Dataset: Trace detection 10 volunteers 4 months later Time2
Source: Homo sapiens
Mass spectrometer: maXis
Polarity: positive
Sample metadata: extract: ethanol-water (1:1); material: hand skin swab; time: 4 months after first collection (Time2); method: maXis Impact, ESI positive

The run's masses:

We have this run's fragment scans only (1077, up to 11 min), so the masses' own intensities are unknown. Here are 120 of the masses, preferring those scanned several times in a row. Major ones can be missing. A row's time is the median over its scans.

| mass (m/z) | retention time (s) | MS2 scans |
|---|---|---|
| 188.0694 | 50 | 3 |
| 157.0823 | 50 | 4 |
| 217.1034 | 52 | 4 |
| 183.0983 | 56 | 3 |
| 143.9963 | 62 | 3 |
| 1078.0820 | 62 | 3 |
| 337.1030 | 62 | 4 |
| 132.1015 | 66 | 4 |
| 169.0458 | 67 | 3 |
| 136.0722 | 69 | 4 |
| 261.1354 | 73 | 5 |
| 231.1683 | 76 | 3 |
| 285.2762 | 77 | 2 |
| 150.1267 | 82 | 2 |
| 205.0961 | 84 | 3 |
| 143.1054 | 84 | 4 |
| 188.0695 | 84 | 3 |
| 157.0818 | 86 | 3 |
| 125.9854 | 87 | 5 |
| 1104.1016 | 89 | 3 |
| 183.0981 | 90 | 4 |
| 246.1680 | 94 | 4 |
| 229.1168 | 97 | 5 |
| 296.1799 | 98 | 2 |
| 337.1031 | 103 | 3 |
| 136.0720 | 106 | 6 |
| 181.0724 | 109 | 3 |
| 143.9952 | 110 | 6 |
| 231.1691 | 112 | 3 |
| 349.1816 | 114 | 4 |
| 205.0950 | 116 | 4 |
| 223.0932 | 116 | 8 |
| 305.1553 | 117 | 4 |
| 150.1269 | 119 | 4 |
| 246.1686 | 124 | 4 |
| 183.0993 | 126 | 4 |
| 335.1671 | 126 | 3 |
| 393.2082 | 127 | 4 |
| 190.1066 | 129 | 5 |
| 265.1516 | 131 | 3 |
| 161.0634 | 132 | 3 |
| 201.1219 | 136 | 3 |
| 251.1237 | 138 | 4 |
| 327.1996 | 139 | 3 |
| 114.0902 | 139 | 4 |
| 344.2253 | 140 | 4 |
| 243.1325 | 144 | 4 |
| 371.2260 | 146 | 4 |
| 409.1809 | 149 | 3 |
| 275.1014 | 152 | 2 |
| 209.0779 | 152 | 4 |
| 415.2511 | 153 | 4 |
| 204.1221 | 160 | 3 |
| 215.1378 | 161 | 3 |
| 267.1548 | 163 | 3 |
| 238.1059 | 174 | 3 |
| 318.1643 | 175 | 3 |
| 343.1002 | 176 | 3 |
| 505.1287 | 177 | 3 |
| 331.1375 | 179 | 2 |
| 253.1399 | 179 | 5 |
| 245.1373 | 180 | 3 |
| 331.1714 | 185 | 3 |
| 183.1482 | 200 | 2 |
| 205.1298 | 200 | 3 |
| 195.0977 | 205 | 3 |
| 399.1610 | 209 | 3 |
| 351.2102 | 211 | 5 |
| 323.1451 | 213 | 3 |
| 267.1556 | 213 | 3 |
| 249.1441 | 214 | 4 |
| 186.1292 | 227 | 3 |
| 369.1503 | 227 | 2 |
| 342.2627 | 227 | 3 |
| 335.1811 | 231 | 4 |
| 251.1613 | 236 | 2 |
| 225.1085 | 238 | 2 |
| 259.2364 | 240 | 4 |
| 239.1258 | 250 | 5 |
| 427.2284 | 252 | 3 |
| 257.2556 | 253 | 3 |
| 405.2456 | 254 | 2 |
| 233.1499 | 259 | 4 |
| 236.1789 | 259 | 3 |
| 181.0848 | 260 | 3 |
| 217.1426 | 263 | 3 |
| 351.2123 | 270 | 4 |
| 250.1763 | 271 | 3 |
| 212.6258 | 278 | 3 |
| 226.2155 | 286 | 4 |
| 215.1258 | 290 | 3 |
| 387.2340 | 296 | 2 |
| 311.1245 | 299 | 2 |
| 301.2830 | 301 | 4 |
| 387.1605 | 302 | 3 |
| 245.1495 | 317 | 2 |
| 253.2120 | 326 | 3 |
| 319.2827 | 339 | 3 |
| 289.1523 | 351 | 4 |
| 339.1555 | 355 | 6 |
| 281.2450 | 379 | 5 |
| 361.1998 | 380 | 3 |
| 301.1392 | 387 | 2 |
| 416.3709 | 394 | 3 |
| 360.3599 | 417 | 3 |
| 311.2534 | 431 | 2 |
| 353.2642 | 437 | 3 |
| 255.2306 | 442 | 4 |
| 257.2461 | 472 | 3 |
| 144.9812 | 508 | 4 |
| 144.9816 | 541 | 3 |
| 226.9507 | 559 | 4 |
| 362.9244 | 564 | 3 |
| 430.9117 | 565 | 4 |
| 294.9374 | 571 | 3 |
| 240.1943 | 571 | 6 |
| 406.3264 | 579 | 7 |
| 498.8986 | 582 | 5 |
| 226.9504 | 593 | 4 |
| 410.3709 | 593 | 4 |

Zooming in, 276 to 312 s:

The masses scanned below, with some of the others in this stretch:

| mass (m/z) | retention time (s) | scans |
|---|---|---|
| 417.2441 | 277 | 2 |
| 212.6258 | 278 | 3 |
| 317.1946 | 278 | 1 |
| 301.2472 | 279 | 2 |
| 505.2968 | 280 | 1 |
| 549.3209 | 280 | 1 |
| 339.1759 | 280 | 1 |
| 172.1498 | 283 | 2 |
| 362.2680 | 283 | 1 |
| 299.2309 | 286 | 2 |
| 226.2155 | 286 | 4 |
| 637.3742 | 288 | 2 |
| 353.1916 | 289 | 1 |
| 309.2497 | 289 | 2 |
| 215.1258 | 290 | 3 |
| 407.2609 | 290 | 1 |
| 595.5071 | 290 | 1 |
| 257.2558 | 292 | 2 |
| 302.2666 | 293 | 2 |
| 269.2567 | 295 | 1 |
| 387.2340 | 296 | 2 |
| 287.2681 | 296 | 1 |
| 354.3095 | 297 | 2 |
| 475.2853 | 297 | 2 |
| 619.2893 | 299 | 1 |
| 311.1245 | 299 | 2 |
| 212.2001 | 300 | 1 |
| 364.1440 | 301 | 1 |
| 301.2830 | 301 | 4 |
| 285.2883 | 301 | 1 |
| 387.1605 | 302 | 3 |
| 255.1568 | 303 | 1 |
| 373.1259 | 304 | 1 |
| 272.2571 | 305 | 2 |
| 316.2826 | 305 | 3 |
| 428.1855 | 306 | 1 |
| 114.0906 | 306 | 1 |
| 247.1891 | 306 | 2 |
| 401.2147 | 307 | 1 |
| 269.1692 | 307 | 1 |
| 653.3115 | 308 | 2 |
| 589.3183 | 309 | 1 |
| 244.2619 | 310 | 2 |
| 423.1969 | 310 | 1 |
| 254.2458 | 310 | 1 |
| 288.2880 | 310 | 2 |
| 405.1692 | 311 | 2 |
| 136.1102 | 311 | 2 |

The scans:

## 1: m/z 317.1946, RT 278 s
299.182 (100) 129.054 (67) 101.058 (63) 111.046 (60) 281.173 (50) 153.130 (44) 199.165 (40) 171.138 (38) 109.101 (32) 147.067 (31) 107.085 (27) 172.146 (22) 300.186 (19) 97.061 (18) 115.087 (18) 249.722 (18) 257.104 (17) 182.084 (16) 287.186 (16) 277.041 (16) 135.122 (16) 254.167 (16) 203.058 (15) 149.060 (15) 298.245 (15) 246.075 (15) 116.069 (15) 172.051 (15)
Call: Tentative composition C16H29O6+. (p = 0.80).
Fragment ions:
- 299.182 C16H27O5+ loss of H2O
- 287.186 C15H27O5+ loss of CH2O
- 281.173 C16H25O4+ loss of 2 H2O
- 171.138 C10H19O2+
- 149.060 C9H9O2+
- 147.067 C6H11O4+
- 129.054 C6H9O3+
- 111.046 C6H7O2+
- 109.101 C8H13+
- 107.085 C8H11+
- 101.058 C5H9O2+

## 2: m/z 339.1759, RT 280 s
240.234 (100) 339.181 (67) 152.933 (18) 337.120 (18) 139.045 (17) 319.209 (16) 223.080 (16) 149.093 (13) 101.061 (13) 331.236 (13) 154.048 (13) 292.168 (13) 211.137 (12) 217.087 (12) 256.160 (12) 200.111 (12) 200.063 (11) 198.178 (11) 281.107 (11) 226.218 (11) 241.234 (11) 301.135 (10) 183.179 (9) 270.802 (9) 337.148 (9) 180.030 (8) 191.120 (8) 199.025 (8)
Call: Tentative composition C16H28NaO6+. This ion alone may not settle the call. Some main peaks are unassigned, so the spectrum may be mixed.

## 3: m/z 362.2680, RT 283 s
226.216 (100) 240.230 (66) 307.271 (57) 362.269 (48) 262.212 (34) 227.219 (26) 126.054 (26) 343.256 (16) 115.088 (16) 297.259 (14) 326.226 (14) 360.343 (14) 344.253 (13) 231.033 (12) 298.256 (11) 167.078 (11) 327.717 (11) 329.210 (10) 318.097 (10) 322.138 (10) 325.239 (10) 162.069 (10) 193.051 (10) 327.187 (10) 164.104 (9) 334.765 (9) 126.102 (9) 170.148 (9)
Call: Tentative composition C22H36NO3+.

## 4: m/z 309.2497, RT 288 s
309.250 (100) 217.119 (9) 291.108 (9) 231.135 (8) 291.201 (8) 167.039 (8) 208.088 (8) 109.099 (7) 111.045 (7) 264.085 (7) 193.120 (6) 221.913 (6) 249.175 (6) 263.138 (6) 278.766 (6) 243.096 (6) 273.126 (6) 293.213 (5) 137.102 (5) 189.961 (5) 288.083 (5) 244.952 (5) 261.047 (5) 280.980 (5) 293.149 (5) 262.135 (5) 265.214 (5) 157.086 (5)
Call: The ion is C16H34N2NaO2+. This ion alone may not settle the call.

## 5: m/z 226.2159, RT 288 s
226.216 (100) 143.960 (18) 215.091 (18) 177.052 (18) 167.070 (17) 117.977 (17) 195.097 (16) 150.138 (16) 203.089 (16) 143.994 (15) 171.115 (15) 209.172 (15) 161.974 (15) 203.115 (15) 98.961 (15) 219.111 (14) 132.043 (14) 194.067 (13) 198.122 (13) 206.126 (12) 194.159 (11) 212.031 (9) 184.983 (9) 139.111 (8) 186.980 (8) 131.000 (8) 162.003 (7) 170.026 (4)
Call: Tentative composition C14H28NO+. Possibly formed in the source. Some main peaks are unassigned, so the spectrum may be mixed.

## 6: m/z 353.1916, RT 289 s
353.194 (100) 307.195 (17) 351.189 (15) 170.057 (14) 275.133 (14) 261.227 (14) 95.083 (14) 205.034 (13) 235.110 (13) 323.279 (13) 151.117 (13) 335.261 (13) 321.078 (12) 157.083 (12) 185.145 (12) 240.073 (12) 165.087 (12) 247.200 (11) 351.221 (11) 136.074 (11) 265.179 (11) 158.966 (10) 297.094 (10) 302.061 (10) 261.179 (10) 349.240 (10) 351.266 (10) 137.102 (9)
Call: Tentative composition C17H30NaO6+. This ion alone may not settle the call.

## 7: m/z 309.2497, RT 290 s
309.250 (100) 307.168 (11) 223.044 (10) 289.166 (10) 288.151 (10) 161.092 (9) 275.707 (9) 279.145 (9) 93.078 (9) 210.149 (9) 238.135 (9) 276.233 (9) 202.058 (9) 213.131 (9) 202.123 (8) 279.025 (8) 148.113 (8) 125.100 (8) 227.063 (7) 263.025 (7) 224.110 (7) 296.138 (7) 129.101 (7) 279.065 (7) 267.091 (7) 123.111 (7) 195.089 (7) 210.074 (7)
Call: The ion is C16H34N2NaO2+. This ion alone may not settle the call.

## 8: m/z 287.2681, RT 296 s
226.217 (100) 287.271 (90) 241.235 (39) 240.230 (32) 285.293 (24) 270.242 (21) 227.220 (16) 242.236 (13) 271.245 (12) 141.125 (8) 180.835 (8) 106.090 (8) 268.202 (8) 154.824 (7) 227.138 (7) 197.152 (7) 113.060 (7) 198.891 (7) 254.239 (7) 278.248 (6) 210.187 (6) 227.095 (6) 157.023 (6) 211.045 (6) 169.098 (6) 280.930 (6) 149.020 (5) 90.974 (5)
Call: Tentative composition C16H35N2O2+. This scan alone may not settle the call. (p = 0.77).
Fragment ions:
- 287.271 C16H35N2O2+ (precursor)
- 270.242 C16H32NO2+ loss of NH3
- 240.230 C15H30NO+ loss of CH5NO
- 226.217 C14H28NO+ loss of C2H7NO
- 210.187 C13H24NO+
- 113.060 C6H9O2+

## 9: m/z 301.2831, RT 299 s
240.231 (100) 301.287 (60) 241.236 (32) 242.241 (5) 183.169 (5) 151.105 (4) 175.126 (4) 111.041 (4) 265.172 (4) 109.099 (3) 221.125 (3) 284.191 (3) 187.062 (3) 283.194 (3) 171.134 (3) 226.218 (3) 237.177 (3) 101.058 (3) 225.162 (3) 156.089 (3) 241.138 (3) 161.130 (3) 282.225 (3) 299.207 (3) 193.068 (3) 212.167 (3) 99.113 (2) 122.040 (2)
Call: [M+H]+ of C17H36N2O2; a weak lead is lauramidopropyl dimethylamine oxide, CCCCCCCCCCCC(=O)NCCC[N+](C)(C)[O-] or something close to it. This scan alone may not settle the call. (p = 0.54).
Fragment ions:
- 301.287 C17H37N2O2+ (precursor)
- 240.231 C15H30NO+ loss of C2H7NO

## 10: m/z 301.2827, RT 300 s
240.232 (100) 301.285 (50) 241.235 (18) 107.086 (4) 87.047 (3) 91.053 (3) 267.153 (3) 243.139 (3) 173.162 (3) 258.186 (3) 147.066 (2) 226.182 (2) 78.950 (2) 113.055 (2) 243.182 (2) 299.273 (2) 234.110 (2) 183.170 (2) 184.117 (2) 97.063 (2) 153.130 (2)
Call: [M+H]+ of C17H36N2O2; a weak lead is lauramidopropyl dimethylamine oxide, CCCCCCCCCCCC(=O)NCCC[N+](C)(C)[O-] or something close to it. This scan alone may not settle the call. (p = 0.55).
Fragment ions:
- 301.285 C17H37N2O2+ (precursor)
- 240.232 C15H30NO+ loss of C2H7NO
- 107.086 C8H11+

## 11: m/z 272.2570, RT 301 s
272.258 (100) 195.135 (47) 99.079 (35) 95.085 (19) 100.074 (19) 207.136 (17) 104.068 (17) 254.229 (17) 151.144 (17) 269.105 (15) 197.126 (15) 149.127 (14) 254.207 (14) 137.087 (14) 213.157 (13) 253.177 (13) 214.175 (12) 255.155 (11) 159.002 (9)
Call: Tentative composition C16H34NO2+. This scan alone may not settle the call. Some main peaks are unassigned, so the spectrum may be mixed.

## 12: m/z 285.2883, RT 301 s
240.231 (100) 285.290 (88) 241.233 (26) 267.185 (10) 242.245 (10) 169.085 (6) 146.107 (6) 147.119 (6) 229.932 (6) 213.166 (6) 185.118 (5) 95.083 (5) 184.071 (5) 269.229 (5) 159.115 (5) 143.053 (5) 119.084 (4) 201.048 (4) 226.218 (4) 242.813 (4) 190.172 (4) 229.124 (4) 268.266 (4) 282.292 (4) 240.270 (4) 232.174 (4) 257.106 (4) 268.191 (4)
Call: [M+H]+ of C17H36N2O; a weak lead is N-[3-(Dimethylamino)propyl]dodecanamide, CCCCCCCCCCCC(=O)NCCCN(C)C or something close to it. This scan alone may not settle the call. (p = 0.50).
Fragment ions:
- 285.290 C17H37N2O+ (precursor)
- 268.266 C17H34NO+ loss of NH3
- 240.270 C16H34N+ loss of CH3NO
- 240.231 C15H30NO+ loss of C2H7N
- 226.218 C14H28NO+ loss of C3H9N
- 119.084 C9H11+

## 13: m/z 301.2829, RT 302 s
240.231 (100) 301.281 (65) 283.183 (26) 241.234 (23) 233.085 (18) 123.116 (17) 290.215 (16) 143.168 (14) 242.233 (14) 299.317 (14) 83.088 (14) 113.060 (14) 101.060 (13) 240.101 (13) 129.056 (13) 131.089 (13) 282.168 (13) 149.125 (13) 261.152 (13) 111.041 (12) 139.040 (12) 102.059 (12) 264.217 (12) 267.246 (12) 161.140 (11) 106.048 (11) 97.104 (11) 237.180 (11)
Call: The ion is C17H37N2O2+. This scan alone may not settle the call.

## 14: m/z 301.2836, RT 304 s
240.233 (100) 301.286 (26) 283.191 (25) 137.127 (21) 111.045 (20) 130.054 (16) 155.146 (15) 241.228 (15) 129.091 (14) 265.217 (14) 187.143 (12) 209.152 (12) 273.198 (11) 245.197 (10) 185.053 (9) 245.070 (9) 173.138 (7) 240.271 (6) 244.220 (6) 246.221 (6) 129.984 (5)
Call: [M+H]+ of C17H36N2O2; a weak lead is lauramidopropyl dimethylamine oxide, CCCCCCCCCCCC(=O)NCCC[N+](C)(C)[O-] or something close to it. This scan alone may not settle the call. (p = 0.53).
Fragment ions:
- 301.286 C17H37N2O2+ (precursor)
- 241.228 C14H29N2O+ loss of C3H8O
- 240.271 C16H34N+ loss of CH3NO2
- 240.233 C15H30NO+ loss of C2H7NO
- 187.143 C9H19N2O2+
- 129.091 C7H13O2+
- 111.045 C6H7O2+

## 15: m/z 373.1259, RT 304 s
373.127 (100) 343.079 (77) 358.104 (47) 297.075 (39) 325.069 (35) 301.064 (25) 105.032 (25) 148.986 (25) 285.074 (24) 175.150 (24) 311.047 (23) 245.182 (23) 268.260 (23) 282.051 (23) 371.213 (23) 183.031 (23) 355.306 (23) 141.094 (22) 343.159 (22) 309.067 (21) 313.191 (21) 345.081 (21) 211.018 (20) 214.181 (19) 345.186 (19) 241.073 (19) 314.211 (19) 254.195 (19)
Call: Tentative composition C20H21O7+. This scan alone may not settle the call. Some main peaks are unassigned, so the spectrum may be mixed.

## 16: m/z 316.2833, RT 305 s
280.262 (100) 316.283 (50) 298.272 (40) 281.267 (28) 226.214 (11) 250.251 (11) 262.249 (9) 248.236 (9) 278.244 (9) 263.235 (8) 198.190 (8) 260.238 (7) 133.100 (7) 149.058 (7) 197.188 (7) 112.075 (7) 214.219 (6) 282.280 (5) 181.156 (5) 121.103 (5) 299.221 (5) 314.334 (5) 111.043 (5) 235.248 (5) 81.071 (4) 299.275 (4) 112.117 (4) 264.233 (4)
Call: Tentative composition C18H38NO3+. (p = 0.83).
Fragment ions:
- 316.283 C18H38NO3+ (precursor)
- 298.272 C18H36NO2+ loss of H2O
- 280.262 C18H34NO+ loss of 2 H2O
- 264.233 C17H30NO+
- 263.235 C18H31O+ loss of 2 H2O + NH3
- 250.251 C17H32N+
- 248.236 C17H30N+
- 226.214 C14H28NO+ loss of C4H10O2
- 197.188 C13H25O+
- 133.100 C10H13+
- 112.075 C6H10NO+
- 111.043 C6H7O2+
- 81.071 C6H9+

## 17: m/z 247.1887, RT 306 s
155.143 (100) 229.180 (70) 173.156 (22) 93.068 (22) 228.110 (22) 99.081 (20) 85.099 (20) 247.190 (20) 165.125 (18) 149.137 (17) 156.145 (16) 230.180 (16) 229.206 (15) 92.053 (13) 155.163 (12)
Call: A weak lead: MG 10:0, C13H26O4, [M+H]+. (p = 0.65).
Fragment ions:
- 247.190 C13H27O4+ (precursor)
- 229.180 C13H25O3+ loss of H2O
- 165.125 C11H17O+
- 155.143 C10H19O+ loss of C3H8O3
- 99.081 C6H11O+

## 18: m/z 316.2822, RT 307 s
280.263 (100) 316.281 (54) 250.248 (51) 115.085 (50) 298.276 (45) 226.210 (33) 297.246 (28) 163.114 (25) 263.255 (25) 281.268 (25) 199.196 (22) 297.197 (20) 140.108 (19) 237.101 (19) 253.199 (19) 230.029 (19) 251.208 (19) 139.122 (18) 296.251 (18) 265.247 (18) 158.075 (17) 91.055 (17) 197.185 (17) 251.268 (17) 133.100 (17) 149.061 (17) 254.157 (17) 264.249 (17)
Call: Tentative composition C18H38NO3+. This scan alone may not settle the call. Some main peaks are unassigned, so the spectrum may be mixed.

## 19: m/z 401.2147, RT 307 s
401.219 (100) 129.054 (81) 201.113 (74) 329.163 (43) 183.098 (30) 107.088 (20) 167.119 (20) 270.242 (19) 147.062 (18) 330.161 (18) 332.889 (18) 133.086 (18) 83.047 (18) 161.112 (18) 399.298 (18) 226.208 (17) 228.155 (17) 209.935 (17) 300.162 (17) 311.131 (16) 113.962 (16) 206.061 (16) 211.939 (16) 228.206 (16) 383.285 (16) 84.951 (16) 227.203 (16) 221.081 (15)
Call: Tentative composition C20H33O8+. This scan alone may not settle the call. Some main peaks are unassigned, so the spectrum may be mixed.

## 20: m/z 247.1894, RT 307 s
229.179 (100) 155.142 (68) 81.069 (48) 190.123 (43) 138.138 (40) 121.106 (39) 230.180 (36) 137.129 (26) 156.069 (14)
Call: A weak lead: MG 10:0, C13H26O4, [M+H]+. (p = 0.61).
Fragment ions:
- 229.179 C13H25O3+ loss of H2O
- 155.142 C10H19O+ loss of C3H8O3
- 81.069 C6H9+

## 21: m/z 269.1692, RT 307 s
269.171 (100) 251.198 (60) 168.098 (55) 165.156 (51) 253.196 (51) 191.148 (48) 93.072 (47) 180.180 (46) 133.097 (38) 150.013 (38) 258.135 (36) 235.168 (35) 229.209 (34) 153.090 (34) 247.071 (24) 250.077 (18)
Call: Comes out with scan 17, and the two masses fit one molecule, C13H26O4, as [M+H]+ there and [M+Na]+ here. That would make the ion C13H26NaO4+.

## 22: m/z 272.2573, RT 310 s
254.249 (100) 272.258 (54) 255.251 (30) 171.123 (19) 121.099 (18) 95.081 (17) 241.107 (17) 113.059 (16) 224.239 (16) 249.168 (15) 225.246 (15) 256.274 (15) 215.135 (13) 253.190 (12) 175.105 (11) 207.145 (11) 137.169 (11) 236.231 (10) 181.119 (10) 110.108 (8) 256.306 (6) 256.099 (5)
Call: Tentative composition C16H34NO2+.

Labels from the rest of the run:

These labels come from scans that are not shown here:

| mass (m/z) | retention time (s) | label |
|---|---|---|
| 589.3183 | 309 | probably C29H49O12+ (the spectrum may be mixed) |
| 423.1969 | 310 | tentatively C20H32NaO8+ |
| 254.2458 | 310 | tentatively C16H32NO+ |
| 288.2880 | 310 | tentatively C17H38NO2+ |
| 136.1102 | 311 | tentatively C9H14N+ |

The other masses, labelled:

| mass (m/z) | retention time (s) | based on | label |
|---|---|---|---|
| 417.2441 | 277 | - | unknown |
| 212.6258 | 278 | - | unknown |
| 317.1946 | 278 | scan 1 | tentatively C16H29O6+ |
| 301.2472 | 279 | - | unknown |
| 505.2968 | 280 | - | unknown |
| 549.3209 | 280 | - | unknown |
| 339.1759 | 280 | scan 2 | tentatively C16H28NaO6+ (the spectrum may be mixed) |
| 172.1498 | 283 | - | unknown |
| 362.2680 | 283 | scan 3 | tentatively C22H36NO3+ |
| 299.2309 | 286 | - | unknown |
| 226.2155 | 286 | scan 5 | tentatively C14H28NO+ (the spectrum may be mixed) |
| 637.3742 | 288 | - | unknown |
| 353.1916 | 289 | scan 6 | tentatively C17H30NaO6+ |
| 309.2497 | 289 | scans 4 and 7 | probably C16H34N2NaO2+ |
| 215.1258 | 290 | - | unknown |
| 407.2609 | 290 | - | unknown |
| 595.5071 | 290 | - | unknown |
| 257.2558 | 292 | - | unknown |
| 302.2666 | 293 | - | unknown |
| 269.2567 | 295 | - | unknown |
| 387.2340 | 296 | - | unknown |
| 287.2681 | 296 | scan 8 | tentatively C16H35N2O2+ |
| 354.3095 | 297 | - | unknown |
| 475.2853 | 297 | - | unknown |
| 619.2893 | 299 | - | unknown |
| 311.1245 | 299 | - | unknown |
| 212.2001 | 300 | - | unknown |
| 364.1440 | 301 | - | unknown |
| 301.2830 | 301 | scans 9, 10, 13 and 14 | tentatively lauramidopropyl dimethylamine oxide or an isomer, C17H36N2O2 [M+H]+, usually a lab contaminant |
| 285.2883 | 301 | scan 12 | tentatively N-[3-(Dimethylamino)propyl]dodecanamide or an isomer, C17H36N2O [M+H]+, usually a lab contaminant |
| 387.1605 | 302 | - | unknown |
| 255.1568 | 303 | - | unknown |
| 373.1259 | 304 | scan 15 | tentatively C20H21O7+ (the spectrum may be mixed) |
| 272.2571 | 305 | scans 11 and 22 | tentatively C16H34NO2+ (the spectrum may be mixed) |
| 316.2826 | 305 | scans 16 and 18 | tentatively C18H38NO3+ |
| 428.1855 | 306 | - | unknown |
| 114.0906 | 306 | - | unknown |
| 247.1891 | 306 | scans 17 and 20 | tentatively MG 10:0, C13H26O4 [M+H]+ |
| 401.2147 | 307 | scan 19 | tentatively C20H33O8+ (the spectrum may be mixed) |
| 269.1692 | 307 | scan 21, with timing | probably [M+Na]+ of the molecule that gives 247.1891 (tentatively MG 10:0) |
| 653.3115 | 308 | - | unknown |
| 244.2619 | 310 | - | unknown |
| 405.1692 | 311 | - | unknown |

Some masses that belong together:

- At 306 s, 2 masses probably come from one molecule, tentatively MG 10:0 (C13H26O4): 247.1891 [M+H]+ and 269.1692 [M+Na]+.